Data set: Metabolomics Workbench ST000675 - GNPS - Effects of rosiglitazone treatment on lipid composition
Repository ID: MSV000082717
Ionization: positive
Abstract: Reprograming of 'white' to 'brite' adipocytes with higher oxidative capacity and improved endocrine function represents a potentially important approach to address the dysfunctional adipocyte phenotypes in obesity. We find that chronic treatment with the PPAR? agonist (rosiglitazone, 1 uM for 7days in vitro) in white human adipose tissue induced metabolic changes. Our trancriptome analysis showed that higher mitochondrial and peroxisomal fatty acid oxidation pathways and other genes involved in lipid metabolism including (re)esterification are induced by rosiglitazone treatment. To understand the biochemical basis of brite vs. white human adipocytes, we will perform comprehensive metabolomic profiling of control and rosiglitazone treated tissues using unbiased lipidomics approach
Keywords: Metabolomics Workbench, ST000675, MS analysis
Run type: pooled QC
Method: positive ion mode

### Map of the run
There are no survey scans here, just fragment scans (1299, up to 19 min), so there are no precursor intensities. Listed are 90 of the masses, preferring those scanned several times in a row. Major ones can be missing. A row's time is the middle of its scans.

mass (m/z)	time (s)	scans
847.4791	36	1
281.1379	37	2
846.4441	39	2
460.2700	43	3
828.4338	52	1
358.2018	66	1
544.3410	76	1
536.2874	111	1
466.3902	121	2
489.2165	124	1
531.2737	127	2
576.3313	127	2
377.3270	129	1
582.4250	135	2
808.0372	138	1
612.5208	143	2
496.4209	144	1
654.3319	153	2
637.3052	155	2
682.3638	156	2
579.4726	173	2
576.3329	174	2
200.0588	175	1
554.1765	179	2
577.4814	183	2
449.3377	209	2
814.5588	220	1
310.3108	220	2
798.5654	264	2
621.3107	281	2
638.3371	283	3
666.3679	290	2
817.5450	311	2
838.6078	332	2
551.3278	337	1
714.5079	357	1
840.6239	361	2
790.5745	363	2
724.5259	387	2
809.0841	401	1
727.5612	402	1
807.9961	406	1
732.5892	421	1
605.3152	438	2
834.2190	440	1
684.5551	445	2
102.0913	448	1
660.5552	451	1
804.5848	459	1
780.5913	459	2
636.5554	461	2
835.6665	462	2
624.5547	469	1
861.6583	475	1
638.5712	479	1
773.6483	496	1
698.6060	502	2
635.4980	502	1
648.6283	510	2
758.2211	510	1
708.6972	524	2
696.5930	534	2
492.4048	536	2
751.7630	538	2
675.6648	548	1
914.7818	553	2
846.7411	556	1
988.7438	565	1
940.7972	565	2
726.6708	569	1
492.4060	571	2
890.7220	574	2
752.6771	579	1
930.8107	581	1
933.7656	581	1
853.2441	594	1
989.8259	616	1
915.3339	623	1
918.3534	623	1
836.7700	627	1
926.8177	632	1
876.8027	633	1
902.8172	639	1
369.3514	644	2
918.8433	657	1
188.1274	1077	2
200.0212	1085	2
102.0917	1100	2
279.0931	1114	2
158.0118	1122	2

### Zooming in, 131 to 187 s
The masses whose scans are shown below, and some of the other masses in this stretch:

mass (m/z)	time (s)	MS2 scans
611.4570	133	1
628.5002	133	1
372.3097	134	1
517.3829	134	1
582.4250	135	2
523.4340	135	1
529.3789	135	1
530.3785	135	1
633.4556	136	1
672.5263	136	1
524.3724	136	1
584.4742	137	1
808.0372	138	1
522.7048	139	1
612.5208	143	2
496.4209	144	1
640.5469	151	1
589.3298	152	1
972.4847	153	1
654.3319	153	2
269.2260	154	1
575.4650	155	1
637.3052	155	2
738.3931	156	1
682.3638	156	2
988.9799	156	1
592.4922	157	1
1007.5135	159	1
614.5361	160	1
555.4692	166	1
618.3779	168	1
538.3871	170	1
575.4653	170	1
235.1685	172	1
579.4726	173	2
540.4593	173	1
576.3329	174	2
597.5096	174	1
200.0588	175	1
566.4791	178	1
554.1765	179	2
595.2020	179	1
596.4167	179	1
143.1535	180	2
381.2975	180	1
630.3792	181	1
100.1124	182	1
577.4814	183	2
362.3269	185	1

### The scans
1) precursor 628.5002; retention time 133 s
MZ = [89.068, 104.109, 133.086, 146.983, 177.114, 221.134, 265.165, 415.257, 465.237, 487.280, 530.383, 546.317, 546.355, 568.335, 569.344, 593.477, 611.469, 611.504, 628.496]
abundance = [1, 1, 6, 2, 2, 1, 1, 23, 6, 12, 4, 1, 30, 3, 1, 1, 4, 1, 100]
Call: Ion formula probably C32H70NO10+. This scan alone may not settle the call.

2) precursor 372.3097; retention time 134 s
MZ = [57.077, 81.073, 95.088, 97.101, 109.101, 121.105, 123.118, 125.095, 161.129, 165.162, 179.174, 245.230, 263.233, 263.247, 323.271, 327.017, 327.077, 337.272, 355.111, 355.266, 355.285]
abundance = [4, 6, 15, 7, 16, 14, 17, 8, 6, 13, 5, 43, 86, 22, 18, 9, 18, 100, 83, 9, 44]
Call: Ion formula C21H42NO4+; adduct and structure open. This scan alone may not settle the call.

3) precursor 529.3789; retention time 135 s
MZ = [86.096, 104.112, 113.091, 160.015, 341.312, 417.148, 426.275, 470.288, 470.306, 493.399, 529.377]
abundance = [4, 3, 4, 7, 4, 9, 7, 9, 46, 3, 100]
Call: Losses from the precursor: C3H9N to 470.306. Small ions: 86.096 C5H12N+.

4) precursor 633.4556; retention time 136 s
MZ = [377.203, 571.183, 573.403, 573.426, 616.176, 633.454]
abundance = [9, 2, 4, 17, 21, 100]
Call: Ion formula probably C32H66NaO10+. Another ion of the same compound would help confirm this.

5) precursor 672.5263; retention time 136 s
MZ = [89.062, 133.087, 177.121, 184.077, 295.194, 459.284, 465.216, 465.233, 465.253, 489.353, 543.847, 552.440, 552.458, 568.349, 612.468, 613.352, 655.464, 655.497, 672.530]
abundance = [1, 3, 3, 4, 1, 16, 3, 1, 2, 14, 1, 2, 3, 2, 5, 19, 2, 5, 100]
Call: Ion formula C34H74NO11+; adduct and structure open. This scan alone may not settle the call.

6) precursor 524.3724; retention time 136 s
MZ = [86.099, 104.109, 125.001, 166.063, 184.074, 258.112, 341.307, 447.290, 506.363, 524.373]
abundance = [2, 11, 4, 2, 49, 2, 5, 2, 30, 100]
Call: LPC 18:0, C26H54NO7P, [M+H]+; lysophosphatidylcholine by its class-specific fragments.
Fragment ions: 524.373: C26H55NO7P+ precursor; 506.363: C26H53NO6P+ loss of H2O; 341.307: C21H41O3+ loss of C5H14NO4P; 184.074: C5H15NO4P+; 125.001: C2H6O4P+

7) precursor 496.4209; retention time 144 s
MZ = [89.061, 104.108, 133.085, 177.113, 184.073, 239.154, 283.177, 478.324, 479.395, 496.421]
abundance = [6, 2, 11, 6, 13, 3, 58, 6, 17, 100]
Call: C26H58NO7+; most likely C26H54O7 as [M+NH4]+. No structure assigned. Confidence 0.98. Class: Organooxygen compounds.
Possible structures for C26H54O7 [M+NH4]+ (probability): 48% 3,6,9,12,15,18-Hexaoxadotriacontan-1-ol, CCCCCCCCCCCCCCOCCOCCOCCOCCOCCOCCO; 5% CCCCCCCCCCCCC(C)OCCOCCOCCOCCOCCOCCO (in silico); 47% something else
Fragment ions: 496.421: C26H58NO7+ precursor; 479.395: C26H55O7+ loss of NH3; 283.177: C12H27O7+

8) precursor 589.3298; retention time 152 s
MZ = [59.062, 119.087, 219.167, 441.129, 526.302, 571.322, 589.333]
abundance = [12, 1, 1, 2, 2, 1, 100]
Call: Ion formula probably C35H45N2O6+. Another ion of the same compound would help confirm this.

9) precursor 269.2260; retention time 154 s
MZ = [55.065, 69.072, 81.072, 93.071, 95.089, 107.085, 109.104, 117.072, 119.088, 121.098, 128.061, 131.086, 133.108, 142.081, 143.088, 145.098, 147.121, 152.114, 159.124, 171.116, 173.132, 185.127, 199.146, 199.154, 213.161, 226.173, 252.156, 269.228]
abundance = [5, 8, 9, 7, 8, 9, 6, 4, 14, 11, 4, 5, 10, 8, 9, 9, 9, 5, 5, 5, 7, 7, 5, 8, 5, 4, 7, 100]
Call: Ion formula probably C20H29+.

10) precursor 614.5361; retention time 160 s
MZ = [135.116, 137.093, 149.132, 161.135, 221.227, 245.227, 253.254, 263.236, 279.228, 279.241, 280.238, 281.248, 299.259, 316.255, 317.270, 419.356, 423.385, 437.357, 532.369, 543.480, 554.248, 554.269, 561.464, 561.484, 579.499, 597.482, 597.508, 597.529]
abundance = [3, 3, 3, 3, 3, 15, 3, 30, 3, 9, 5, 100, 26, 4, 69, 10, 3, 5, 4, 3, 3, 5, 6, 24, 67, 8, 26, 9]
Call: C36H72NO6+; most likely C36H68O6 as [M+NH4]+. No structure assigned. Confidence 0.88.
Fragment ions: 597.508: C36H69O6+ loss of NH3; 579.499: C36H67O5+ loss of H2O + NH3; 317.270: C18H37O4+; 299.259: C18H35O3+; 281.248: C18H33O2+; 263.236: C18H31O+; 245.227: C18H29+

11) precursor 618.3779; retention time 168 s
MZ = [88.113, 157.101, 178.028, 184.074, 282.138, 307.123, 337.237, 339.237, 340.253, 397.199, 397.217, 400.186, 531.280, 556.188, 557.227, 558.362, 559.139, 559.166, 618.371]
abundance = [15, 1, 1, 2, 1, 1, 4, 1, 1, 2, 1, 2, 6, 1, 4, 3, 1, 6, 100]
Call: Small ions: 157.101 C12H13+, 88.113 C5H14N+.

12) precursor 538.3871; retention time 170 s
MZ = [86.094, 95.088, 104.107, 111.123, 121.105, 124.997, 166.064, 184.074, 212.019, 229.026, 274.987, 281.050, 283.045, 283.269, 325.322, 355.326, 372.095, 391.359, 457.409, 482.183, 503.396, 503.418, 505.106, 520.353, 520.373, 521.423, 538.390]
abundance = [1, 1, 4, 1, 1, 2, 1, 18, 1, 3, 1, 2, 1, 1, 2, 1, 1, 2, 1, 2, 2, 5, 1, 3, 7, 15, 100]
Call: [M+H]+ of LPC 19:0, C27H56NO7P (rule-based lipid annotation).
Fragment ions: 538.390: C27H57NO7P+ precursor; 391.359: C26H47O2+; 184.074: C5H15NO4P+; 166.064: C12H8N+; 104.107: C5H14NO+

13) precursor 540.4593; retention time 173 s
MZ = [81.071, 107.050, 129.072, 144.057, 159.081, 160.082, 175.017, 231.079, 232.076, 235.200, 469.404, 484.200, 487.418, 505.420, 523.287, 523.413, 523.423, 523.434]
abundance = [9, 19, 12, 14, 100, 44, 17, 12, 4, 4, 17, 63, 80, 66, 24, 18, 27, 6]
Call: Small ions: 107.050 C7H7O+, 81.071 C6H9+.

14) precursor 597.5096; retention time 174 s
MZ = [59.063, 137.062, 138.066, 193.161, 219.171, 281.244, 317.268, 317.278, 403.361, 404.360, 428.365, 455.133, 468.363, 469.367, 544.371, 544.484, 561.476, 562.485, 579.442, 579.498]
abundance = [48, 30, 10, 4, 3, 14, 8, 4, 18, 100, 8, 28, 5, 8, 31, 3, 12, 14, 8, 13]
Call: Ion formula probably C36H69O6+. Another ion of the same compound would help confirm this.

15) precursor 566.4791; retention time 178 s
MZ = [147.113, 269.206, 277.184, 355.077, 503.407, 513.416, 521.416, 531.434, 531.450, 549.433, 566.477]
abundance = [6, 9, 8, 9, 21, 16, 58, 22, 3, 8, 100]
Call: Ion formula probably C34H64NO5+. This scan alone may not settle the call.

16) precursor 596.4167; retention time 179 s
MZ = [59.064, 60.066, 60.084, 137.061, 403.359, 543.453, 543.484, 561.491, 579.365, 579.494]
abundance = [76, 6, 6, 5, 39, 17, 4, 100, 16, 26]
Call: Ion formula C33H58NO8+; adduct and structure open. This scan alone may not settle the call.

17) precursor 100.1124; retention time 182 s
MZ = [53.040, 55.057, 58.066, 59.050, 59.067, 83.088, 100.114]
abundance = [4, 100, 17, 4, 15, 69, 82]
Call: Losses from the precursor: C3H6 to 58.066. Small ions: 58.066 C3H8N+.

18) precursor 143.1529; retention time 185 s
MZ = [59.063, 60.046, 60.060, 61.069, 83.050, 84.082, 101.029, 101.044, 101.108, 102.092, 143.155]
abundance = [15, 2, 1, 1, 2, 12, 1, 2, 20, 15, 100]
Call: C8H19N2+; most likely C8H18N2 as [M+H]+. No structure assigned.

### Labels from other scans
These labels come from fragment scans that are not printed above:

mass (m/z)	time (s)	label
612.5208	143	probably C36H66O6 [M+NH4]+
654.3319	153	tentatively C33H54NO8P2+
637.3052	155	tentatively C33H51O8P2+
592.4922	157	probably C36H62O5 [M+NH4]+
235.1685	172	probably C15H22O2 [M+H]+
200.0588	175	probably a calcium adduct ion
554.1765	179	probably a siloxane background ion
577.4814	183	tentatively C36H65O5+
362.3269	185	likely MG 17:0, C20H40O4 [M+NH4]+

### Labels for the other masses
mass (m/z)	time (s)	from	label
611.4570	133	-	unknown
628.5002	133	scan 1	tentatively C32H70NO10+
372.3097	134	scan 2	probably C21H42NO4+
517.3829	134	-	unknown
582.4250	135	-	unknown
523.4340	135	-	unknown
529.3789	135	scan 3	unknown
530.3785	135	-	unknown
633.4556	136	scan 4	tentatively C32H66NaO10+
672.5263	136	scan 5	probably C34H74NO11+
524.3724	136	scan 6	LPC 18:0, C26H54NO7P [M+H]+
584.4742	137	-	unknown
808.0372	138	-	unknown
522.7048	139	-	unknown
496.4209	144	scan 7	probably C26H54O7 [M+NH4]+
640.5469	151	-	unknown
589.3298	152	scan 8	tentatively C35H45N2O6+
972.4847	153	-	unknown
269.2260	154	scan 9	tentatively C20H29+
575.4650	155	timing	probably [M+H]+ of the molecule that gives 592.4922 (C36H62O5)
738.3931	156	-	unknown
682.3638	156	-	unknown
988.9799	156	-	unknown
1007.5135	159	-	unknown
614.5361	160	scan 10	probably C36H68O6 [M+NH4]+
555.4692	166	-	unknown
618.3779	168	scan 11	unknown
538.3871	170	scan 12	LPC 19:0, C27H56NO7P [M+H]+
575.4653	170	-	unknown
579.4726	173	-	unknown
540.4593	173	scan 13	unknown
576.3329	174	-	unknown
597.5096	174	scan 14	tentatively C36H69O6+
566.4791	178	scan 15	tentatively C34H64NO5+
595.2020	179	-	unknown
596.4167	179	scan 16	probably C33H58NO8+
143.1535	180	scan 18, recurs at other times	probably C8H18N2 [M+H]+ (perhaps background, or a peak's tail)
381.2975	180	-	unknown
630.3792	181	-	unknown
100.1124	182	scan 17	unknown

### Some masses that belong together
- At 157 s, 2 masses probably come from one molecule, C36H62O5: 592.4922 [M+NH4]+ and 575.4650 [M+H]+.